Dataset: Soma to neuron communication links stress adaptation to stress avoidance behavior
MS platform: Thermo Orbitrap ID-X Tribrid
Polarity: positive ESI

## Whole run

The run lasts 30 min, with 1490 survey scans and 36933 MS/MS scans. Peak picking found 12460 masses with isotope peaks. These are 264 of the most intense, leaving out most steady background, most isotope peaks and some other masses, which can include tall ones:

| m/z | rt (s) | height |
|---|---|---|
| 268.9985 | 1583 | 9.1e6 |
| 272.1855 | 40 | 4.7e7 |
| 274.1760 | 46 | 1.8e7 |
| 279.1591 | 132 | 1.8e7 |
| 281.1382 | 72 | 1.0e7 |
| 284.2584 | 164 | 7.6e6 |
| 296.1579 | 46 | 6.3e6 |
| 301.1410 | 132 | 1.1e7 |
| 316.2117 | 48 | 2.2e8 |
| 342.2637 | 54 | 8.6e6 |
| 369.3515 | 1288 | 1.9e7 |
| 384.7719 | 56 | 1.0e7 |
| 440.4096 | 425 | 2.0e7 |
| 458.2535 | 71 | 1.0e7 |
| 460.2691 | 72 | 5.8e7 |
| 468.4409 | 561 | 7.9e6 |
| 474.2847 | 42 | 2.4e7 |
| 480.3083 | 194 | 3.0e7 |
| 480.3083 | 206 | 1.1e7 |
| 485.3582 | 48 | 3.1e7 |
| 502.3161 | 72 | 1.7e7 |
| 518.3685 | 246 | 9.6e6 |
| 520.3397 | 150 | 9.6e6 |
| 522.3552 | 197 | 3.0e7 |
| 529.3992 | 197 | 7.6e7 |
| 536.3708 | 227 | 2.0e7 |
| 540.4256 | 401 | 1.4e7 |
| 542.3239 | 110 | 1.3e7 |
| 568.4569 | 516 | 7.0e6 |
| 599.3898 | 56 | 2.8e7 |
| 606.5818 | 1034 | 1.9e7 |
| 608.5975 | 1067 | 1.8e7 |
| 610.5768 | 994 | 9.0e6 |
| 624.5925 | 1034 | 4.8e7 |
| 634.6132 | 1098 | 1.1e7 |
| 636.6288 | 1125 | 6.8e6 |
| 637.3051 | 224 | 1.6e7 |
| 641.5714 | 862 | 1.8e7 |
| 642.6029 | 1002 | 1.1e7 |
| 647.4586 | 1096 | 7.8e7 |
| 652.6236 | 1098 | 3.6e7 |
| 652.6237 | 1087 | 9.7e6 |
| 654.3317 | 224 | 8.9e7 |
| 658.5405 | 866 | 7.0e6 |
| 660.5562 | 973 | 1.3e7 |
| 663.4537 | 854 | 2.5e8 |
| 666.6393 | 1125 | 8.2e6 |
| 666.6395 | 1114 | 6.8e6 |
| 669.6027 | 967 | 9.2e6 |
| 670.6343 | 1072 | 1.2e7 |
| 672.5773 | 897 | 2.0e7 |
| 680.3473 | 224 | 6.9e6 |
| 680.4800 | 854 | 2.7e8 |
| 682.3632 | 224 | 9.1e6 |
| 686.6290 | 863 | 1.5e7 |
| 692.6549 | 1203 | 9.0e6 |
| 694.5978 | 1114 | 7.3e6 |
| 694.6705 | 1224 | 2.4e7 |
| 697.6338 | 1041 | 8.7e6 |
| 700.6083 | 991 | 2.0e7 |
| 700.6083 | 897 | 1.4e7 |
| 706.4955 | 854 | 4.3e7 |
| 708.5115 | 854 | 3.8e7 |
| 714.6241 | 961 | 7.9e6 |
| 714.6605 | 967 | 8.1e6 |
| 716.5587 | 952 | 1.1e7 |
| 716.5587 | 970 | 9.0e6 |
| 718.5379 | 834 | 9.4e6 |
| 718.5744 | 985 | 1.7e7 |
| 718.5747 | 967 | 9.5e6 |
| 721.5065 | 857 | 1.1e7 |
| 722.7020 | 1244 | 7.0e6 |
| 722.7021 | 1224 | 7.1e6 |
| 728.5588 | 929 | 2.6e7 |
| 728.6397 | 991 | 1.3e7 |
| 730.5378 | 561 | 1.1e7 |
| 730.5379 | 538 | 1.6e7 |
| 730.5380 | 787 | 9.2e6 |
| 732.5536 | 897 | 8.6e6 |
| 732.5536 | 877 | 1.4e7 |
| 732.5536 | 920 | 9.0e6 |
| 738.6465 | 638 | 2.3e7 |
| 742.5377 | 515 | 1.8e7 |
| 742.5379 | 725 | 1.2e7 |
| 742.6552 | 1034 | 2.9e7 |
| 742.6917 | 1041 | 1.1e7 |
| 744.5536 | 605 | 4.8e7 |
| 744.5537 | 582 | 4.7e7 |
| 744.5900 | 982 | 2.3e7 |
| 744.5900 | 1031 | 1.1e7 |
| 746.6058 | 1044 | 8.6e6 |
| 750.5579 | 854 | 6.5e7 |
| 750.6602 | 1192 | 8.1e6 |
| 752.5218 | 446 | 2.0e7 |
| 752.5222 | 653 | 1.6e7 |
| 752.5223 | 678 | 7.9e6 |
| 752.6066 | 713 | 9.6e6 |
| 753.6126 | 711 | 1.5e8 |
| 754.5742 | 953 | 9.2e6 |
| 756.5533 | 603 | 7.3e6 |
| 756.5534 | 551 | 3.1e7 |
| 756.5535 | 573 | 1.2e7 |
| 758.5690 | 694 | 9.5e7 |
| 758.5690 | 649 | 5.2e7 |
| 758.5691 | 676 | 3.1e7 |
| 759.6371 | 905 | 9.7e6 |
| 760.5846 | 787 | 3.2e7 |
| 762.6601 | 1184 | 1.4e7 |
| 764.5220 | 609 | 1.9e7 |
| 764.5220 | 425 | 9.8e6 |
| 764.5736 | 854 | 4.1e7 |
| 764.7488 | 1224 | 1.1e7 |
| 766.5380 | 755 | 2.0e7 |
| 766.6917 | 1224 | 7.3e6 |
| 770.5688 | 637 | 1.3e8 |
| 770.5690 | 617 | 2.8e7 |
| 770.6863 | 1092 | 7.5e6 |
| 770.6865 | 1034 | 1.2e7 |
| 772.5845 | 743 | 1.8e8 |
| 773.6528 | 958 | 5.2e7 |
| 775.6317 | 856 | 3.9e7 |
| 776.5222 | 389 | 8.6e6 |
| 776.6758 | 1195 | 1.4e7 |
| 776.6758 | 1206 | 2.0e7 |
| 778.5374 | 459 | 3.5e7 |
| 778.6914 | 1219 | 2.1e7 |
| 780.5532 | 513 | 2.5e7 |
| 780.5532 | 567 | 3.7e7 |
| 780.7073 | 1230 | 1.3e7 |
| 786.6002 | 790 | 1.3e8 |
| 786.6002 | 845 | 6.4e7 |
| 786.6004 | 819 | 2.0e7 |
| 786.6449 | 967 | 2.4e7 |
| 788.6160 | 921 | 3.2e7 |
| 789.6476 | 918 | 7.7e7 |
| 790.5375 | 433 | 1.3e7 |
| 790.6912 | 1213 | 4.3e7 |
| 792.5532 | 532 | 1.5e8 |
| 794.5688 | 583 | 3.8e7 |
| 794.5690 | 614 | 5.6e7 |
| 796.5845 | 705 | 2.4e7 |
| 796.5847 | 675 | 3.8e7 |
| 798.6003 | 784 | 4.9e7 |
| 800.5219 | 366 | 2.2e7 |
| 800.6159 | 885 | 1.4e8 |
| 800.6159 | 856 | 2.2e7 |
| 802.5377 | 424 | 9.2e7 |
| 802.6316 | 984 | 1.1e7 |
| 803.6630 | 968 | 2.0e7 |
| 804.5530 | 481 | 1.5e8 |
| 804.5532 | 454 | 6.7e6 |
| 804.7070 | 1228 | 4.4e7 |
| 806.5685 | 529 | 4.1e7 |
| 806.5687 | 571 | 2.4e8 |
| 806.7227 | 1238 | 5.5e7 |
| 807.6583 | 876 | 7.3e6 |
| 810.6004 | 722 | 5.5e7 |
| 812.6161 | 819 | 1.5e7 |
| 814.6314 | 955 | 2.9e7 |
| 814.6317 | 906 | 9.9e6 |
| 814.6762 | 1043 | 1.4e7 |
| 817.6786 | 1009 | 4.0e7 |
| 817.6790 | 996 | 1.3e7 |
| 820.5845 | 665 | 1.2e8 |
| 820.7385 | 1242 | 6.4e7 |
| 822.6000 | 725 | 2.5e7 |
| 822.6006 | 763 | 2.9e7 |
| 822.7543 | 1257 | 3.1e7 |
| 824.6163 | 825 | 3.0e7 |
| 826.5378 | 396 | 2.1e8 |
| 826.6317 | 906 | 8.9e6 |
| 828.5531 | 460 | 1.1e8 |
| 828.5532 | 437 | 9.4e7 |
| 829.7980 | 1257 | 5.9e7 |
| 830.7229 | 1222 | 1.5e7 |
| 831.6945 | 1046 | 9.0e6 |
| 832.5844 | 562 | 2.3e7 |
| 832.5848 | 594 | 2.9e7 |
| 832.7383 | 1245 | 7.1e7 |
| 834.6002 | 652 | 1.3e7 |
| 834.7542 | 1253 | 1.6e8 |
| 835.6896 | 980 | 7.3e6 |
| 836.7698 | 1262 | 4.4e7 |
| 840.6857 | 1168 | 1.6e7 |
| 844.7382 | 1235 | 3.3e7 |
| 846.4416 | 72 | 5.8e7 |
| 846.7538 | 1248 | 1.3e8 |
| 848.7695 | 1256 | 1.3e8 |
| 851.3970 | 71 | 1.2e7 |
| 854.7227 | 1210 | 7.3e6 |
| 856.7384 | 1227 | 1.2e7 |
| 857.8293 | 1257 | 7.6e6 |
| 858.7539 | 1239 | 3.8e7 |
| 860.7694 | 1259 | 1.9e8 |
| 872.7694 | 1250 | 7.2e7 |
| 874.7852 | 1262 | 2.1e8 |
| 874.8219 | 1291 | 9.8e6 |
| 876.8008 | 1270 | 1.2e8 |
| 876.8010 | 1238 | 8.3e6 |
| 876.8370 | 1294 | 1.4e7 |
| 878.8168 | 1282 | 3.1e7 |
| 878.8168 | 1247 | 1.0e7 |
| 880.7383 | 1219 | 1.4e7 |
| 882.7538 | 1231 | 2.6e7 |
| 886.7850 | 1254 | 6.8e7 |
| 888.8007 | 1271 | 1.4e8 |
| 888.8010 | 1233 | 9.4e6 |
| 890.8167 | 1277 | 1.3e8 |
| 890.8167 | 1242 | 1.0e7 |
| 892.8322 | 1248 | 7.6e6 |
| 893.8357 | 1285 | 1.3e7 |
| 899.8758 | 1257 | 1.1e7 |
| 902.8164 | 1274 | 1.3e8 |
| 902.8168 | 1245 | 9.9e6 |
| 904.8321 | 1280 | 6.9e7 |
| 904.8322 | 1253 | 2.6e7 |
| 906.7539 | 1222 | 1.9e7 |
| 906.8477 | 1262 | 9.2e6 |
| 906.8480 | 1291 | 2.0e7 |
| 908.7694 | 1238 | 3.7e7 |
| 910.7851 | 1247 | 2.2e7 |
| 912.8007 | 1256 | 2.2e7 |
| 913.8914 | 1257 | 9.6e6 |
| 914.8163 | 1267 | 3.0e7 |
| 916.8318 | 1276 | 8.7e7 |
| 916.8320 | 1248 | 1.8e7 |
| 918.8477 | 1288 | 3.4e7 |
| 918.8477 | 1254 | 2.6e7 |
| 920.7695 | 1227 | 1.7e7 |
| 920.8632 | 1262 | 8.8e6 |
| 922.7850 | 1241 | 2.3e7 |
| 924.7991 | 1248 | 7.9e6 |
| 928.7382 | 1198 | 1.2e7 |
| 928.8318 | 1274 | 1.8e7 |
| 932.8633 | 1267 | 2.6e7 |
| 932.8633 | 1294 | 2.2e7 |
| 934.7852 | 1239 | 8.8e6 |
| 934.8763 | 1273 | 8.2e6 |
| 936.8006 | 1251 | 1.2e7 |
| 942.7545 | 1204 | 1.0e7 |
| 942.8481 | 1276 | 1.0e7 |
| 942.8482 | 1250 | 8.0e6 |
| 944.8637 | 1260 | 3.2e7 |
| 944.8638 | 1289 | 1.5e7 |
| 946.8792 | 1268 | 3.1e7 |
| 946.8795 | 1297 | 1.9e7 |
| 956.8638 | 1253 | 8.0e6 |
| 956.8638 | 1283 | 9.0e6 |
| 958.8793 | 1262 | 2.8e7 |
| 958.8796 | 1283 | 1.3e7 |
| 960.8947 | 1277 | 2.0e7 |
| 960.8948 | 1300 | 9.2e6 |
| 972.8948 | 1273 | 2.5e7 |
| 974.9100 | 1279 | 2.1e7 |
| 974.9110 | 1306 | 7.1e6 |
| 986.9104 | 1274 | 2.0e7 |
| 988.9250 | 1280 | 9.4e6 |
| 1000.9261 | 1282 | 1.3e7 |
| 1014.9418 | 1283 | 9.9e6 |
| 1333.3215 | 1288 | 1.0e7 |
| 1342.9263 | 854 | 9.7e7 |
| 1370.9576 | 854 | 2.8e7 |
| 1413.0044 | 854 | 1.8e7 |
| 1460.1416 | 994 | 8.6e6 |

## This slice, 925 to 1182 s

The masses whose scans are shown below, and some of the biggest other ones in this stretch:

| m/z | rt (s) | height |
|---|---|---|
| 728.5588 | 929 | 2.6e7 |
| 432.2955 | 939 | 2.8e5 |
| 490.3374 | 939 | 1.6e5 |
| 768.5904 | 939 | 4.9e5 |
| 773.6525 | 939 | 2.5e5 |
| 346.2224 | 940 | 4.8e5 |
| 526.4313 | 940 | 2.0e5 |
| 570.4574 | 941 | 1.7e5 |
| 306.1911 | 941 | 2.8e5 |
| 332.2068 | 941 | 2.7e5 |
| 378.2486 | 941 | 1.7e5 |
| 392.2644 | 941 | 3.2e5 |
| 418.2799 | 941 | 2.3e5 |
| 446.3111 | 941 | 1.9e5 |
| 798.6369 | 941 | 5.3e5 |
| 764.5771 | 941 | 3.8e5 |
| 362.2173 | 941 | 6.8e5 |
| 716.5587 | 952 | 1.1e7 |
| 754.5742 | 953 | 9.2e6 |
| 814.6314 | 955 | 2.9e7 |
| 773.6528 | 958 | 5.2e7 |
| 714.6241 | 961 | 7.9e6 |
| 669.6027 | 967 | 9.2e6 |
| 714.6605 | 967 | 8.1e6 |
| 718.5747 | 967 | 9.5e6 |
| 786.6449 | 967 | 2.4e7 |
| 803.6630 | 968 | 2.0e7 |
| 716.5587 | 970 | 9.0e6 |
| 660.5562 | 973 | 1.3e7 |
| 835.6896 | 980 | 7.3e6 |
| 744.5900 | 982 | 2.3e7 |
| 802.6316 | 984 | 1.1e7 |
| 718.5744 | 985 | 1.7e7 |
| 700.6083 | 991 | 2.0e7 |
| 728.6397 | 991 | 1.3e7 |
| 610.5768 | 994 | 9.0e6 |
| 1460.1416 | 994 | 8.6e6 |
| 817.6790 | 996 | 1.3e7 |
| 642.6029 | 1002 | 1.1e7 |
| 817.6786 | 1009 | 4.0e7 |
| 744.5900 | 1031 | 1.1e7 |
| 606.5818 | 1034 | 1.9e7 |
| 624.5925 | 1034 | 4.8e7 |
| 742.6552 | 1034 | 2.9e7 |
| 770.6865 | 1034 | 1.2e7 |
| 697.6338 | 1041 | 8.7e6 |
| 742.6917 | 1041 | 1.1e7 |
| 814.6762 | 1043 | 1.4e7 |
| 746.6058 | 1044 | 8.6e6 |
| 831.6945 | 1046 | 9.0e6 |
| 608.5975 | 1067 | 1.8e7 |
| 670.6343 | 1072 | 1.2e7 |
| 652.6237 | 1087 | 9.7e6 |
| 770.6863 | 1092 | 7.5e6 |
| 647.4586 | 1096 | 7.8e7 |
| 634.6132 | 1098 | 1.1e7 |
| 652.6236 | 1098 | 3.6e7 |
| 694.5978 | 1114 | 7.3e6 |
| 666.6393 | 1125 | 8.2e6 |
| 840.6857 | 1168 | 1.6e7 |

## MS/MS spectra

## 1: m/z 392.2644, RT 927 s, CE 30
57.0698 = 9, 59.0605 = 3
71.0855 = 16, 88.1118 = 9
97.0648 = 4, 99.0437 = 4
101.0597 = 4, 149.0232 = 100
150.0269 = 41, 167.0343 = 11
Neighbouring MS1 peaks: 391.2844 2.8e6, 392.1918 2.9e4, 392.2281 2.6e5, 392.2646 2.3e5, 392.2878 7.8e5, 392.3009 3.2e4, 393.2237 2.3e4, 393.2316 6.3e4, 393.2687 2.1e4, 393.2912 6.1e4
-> Ion formula probably C19H38NO7+. Another ion of the same compound would help confirm this. Estimated probability 0.71. The spectrum may be mixed.
Annotated peaks:
167.0343: C8H7O4+
149.0232: C8H5O3+
99.0437: C5H7O2+
88.1118: C5H14N+
71.0855: C5H11+
57.0698: C4H9+

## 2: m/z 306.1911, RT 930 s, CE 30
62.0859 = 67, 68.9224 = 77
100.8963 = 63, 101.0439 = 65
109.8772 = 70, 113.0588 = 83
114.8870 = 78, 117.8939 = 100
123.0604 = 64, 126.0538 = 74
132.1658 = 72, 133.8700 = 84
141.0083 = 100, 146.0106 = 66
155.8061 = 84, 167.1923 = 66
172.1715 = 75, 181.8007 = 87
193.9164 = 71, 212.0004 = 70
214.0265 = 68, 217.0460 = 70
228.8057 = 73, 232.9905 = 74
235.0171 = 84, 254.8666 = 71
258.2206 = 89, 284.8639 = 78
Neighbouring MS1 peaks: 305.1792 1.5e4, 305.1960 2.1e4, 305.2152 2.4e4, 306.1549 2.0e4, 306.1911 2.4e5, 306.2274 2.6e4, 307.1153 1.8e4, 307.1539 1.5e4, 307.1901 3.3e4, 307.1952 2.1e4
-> Ion formula probably C14H28NO6+. Another ion of the same compound would help confirm this. Some main peaks are unassigned, so the spectrum may be mixed.

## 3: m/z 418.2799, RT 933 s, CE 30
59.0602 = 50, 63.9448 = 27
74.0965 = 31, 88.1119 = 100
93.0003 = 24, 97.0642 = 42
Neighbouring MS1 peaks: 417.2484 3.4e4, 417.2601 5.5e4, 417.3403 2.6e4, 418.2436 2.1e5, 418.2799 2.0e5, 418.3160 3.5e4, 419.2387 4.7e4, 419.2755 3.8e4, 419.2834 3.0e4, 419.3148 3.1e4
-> Ion formula probably C21H40NO7+. A better scan would help confirm this. Estimated probability 0.83. The spectrum may be mixed.
Annotated peaks:
97.0642: C6H9O+
88.1119: C5H14N+
74.0965: C4H12N+

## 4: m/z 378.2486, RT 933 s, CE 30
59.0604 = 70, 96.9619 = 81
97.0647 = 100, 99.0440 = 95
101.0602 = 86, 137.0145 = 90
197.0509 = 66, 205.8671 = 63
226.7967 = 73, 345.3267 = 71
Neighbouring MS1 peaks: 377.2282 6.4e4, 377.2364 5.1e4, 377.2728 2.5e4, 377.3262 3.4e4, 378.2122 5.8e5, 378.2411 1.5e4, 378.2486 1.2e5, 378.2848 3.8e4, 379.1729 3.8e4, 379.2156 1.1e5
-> The ion is C18H36NO7+. A better scan would help confirm this. Some main peaks are unassigned, so the spectrum may be mixed. The spectrum may be mixed.

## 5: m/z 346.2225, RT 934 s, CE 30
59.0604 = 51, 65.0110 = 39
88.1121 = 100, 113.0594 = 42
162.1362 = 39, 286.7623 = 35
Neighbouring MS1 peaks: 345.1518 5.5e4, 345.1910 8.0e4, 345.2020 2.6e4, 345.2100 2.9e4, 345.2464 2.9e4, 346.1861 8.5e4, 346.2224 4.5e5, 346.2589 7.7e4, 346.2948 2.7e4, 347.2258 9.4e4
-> Ion formula probably C17H32NO6+. A better scan would help confirm this. Estimated probability 0.88.
Annotated peaks:
113.0594: C6H9O2+
88.1121: C5H14N+
Candidates for C17H28O6 [M+NH4]+, with the chance of each:
21% CCCCCCCCCCC(C(=O)O)C1(C(=O)O)CCC(=O)O1
79% not listed

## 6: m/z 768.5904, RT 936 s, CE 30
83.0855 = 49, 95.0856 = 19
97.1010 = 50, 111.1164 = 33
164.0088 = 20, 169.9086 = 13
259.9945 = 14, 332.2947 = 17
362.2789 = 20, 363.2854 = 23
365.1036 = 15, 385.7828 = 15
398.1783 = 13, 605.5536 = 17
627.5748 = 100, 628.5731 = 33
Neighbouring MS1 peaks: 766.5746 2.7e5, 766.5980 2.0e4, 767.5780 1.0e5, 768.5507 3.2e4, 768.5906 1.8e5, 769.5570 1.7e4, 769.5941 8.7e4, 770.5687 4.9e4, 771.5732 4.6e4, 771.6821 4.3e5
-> The ion is C44H83NO7P+.

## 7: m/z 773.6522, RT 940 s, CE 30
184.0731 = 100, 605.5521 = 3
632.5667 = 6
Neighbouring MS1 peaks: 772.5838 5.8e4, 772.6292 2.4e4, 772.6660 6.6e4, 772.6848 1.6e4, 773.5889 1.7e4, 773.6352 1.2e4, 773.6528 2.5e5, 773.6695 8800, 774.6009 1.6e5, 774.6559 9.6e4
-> Fragments are those of a sphingomyelin. Mass fits SM 39:1;O2, C44H89N2O6P, as [M+H]+.
Annotated peaks:
184.0731: C5H15NO4P+

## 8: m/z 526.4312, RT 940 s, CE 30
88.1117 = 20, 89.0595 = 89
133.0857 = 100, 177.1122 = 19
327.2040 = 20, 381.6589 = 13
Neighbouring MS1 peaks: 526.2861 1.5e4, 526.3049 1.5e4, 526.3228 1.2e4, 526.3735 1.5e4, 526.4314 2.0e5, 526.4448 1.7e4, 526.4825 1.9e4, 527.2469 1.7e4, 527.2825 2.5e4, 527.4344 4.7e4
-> The ion is C27H60NO8+. Estimated probability 0.99. Class: Organooxygen compounds.

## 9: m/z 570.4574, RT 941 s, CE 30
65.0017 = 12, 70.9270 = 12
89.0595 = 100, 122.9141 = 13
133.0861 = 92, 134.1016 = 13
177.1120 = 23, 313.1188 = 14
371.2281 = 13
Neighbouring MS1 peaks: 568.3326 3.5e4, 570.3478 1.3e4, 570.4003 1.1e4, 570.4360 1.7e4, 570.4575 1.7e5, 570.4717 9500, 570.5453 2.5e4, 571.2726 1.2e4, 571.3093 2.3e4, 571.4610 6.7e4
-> Likely formula C29H60O9 ([M+NH4]+, ion C29H64NO9+). Estimated probability 0.93.
Annotated peaks:
371.2281: C16H35O9+
177.1120: C8H17O4+
133.0861: C6H13O3+
89.0595: C4H9O2+
65.0017: C4HO+
Candidates for C29H60O9 [M+NH4]+, with the chance of each:
26% CCCCCCCCCCCC(C)OCCOCCOCCOCCOCCOCCOCCOCCO
14% CCCCCCCCCCCCCOCCOCCOCCOCCOCCOCCOCCOCCO
4% CCCCCCCCCCC(CC)OCCOCCOCCOCCOCCOCCOCCOCCO (in silico)
3% CCCCCCC(CCCCCC)OCCOCCOCCOCCOCCOCCOCCOCCO (in silico)
53% not listed

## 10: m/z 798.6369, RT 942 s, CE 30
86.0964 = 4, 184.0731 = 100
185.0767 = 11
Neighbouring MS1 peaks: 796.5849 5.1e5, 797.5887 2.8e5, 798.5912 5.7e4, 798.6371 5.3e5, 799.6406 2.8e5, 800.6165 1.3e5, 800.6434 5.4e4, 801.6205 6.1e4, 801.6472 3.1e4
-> Level 3: PC O-38:3 | C46H88NO7P | [M+H]+.
Annotated peaks:
184.0731: C5H15NO4P+

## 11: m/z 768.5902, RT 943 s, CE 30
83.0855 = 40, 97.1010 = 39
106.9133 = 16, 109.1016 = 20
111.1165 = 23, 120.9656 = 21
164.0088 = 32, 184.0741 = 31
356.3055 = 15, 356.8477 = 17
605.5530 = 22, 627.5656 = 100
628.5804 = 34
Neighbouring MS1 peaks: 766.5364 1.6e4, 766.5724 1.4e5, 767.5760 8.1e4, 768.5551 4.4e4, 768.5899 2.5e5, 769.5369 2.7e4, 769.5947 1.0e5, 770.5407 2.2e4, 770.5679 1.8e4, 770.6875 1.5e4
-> The ion is C44H83NO7P+.

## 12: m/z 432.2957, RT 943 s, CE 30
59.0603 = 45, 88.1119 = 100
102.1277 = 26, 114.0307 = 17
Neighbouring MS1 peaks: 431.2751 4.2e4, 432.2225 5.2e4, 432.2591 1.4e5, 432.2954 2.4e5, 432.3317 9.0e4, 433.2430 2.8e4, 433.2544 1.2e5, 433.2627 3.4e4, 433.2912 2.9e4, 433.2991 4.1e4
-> Ion formula probably C22H42NO7+. Estimated probability 0.72. The spectrum may be mixed.
Annotated peaks:
102.1277: C6H16N+
88.1119: C5H14N+
Candidates for C22H38O7 [M+NH4]+, with the chance of each:
14% Ascorbyl palmitate, CCCCCCCCCCCCCCCC(=O)OCC(O)C1OC(=O)C(O)=C1O
86% not listed

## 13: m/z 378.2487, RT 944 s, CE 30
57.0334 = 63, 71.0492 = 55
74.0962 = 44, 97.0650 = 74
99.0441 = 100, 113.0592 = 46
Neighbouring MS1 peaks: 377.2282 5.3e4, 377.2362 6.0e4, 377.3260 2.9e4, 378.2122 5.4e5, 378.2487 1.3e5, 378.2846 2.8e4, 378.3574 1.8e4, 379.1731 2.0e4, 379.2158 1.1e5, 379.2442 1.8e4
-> Ion formula probably C18H36NO7+. Estimated probability 0.81. The spectrum may be mixed.
Annotated peaks:
113.0592: C6H9O2+
99.0441: C5H7O2+
97.0650: C6H9O+
71.0492: C4H7O+
57.0334: C3H5O+

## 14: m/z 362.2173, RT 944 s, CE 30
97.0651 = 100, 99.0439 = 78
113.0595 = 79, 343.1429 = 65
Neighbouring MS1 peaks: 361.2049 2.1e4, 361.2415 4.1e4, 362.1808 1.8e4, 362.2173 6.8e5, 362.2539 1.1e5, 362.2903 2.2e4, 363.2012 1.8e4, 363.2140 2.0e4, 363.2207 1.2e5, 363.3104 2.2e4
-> Ion formula probably C17H32NO7+. Estimated probability 0.88.
Annotated peaks:
113.0595: C6H9O2+
99.0439: C5H7O2+
97.0651: C6H9O+
Candidates for C17H28O7 [M+NH4]+, with the chance of each:
18% [6-oxo-6-(2-prop-2-enoyloxyethoxy)hexyl] 6-hydroxyhexanoate, C=CC(=O)OCCOC(=O)CCCCCOC(=O)CCCCCO
82% not listed

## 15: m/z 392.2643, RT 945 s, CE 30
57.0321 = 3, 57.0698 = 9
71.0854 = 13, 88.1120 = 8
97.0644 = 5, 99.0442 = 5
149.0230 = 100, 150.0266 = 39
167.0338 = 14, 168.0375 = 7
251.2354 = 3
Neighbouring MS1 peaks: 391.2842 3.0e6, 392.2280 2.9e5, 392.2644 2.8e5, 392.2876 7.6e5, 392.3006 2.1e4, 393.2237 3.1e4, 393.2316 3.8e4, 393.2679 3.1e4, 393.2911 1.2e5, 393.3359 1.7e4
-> Ion formula probably C19H38NO7+. Another ion of the same compound would help confirm this. Estimated probability 0.84. The spectrum may be mixed.
Annotated peaks:
167.0338: C8H7O4+
149.0230: C8H5O3+
99.0442: C5H7O2+
97.0644: C6H9O+
88.1120: C5H14N+
71.0854: C5H11+
57.0698: C4H9+

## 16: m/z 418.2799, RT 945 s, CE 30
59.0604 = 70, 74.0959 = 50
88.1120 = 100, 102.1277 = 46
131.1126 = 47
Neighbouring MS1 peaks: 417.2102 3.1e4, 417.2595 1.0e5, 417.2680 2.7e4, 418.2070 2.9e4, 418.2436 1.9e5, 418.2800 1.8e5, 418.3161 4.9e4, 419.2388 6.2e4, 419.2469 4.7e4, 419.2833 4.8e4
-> Ion formula probably C21H40NO7+. A better scan would help confirm this. Estimated probability 0.83. The spectrum may be mixed.
Annotated peaks:
102.1277: C6H16N+
88.1120: C5H14N+
74.0959: C4H12N+

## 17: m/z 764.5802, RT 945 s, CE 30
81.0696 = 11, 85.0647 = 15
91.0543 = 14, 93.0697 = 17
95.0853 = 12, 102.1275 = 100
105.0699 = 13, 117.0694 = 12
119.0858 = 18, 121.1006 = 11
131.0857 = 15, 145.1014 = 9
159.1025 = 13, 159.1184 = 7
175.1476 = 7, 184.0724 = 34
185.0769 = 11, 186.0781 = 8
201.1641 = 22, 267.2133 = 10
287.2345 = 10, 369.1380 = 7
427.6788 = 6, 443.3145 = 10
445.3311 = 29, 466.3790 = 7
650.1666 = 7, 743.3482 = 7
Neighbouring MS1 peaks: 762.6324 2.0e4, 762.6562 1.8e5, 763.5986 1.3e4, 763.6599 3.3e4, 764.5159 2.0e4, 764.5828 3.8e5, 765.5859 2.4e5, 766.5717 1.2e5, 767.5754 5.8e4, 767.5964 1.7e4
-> By mass alone: 145.1014 C11H13+, 131.0857 C10H11+, 121.1006 C9H13+, 119.0858 C9H11+, 117.0694 C9H9+, 105.0699 C8H9+, 102.1275 C6H16N+, 95.0853 C7H11+, 93.0697 C7H9+, 91.0543 C7H7+, 85.0647 C5H9O+, 81.0696 C6H9+.

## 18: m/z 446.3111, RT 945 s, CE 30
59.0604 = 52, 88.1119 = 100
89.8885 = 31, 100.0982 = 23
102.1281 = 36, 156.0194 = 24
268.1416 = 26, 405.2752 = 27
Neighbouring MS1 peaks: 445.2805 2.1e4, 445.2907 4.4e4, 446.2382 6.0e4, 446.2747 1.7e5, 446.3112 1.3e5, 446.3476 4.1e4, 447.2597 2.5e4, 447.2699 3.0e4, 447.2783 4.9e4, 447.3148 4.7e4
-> By mass alone: 88.1119 C5H14N+, 59.0604 C2H7N2+. The spectrum may be mixed.

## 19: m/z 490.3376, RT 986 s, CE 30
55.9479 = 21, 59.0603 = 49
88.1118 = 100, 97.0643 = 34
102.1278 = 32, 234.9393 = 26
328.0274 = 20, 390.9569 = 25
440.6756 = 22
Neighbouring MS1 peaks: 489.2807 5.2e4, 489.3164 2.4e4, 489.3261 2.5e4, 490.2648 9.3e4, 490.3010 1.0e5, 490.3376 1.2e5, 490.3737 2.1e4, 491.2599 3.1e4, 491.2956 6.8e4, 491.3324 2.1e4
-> By mass alone: 102.1278 C6H16N+, 97.0643 C6H9O+, 88.1118 C5H14N+, 59.0603 C2H7N2+. The spectrum may be mixed.

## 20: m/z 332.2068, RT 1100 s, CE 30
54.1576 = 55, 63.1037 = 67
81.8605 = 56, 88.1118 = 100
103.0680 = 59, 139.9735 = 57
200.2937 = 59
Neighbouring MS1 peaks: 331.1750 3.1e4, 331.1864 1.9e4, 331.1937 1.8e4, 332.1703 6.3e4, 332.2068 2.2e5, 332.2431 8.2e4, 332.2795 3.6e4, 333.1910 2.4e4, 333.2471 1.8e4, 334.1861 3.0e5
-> Ion formula probably C16H30NO6+. Another ion of the same compound would help confirm this. Some main peaks are unassigned, so the spectrum may be mixed.

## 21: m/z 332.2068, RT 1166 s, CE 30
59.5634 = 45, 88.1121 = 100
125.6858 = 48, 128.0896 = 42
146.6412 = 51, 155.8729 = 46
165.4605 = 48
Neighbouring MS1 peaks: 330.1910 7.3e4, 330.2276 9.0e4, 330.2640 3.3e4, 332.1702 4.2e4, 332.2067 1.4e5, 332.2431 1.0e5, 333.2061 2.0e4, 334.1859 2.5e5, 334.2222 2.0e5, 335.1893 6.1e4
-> Ion formula probably C16H30NO6+. A better scan would help confirm this. Some main peaks are unassigned, so the spectrum may be mixed. The spectrum may be mixed.

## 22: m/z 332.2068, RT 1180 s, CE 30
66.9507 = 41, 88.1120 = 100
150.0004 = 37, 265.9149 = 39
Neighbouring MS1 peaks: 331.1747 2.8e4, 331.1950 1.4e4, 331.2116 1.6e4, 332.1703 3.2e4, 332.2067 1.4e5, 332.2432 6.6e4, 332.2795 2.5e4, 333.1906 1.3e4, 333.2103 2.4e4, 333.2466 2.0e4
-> Ion formula probably C16H30NO6+. A better scan would help confirm this. Some main peaks are unassigned, so the spectrum may be mixed.

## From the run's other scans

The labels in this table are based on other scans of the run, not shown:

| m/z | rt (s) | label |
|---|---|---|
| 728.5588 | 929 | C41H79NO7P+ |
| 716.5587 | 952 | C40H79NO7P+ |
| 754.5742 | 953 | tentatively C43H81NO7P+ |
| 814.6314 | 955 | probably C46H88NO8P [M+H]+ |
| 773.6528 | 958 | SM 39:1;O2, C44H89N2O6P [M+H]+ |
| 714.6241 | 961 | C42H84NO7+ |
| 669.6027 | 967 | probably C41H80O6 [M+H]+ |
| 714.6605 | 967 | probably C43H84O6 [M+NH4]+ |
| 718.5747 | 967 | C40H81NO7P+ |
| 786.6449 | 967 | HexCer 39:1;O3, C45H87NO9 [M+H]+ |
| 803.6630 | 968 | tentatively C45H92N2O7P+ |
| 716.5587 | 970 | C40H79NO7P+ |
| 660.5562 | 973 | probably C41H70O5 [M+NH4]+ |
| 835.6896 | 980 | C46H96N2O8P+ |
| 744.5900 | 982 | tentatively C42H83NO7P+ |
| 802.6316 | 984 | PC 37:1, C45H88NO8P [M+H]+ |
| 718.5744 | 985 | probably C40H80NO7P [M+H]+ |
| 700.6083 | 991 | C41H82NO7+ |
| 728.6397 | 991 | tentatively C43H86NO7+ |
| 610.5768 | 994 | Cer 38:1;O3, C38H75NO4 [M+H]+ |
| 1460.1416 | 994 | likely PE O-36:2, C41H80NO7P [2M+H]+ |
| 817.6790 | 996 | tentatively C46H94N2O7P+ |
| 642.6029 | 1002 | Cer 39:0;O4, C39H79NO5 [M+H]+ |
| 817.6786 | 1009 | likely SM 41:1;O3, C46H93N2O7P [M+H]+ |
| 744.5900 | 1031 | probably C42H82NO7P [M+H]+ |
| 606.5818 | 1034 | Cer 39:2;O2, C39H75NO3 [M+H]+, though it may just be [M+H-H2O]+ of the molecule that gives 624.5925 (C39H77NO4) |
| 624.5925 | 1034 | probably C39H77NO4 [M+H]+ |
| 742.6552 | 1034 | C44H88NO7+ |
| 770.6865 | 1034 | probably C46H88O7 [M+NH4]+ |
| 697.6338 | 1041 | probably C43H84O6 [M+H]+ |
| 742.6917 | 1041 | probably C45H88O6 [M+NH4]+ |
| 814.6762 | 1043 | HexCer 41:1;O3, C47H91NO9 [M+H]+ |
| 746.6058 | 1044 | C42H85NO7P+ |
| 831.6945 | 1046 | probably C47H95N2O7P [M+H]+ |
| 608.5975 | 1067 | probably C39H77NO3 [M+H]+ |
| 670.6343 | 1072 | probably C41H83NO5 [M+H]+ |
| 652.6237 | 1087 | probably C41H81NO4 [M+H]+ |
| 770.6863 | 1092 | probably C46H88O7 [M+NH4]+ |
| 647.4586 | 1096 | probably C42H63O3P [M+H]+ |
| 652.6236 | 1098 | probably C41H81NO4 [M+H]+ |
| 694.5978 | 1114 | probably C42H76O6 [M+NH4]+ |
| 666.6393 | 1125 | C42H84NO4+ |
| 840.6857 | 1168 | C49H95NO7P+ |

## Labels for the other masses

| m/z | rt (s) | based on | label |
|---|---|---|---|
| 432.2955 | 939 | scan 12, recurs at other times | tentatively C22H42NO7+ (the spectrum may be mixed) (perhaps background, or a peak's tail) |
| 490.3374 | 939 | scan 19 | unknown |
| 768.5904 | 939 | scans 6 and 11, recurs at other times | probably C44H83NO7P+ (perhaps background, or a peak's tail) |
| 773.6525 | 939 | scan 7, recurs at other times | SM 39:1;O2, C44H89N2O6P [M+H]+ (perhaps background, or a peak's tail) |
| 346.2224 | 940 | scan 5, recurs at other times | tentatively C17H32NO6+ (perhaps background, or a peak's tail) |
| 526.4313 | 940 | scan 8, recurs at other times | C27H60NO8+ (perhaps background, or a peak's tail) |
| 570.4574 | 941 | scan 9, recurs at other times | probably C29H60O9 [M+NH4]+ (perhaps background, or a peak's tail) |
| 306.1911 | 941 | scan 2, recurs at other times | tentatively C14H28NO6+ (the spectrum may be mixed) (perhaps background, or a peak's tail) |
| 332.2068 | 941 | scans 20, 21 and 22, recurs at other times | tentatively C16H30NO6+ (the spectrum may be mixed) (perhaps background, or a peak's tail) |
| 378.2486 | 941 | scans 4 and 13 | probably C18H36NO7+ (the spectrum may be mixed) |
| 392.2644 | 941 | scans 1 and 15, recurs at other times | tentatively C19H38NO7+ (the spectrum may be mixed) (perhaps background, or a peak's tail) |
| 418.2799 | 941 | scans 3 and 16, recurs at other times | tentatively C21H40NO7+ (the spectrum may be mixed) (perhaps background, or a peak's tail) |
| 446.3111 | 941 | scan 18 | unknown |
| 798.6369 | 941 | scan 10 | PC O-38:3, C46H88NO7P [M+H]+ |
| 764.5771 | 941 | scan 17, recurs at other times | unknown (perhaps background, or a peak's tail) |
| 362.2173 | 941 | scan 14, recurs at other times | tentatively C17H32NO7+ (perhaps background, or a peak's tail) |
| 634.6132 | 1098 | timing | probably [M+H-H2O]+ of the molecule that gives 652.6236 (C41H81NO4) |

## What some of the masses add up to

- At 1098 s, 2 masses probably come from one molecule, C41H81NO4: 652.6236 [M+H]+ and 634.6132 [M+H-H2O]+.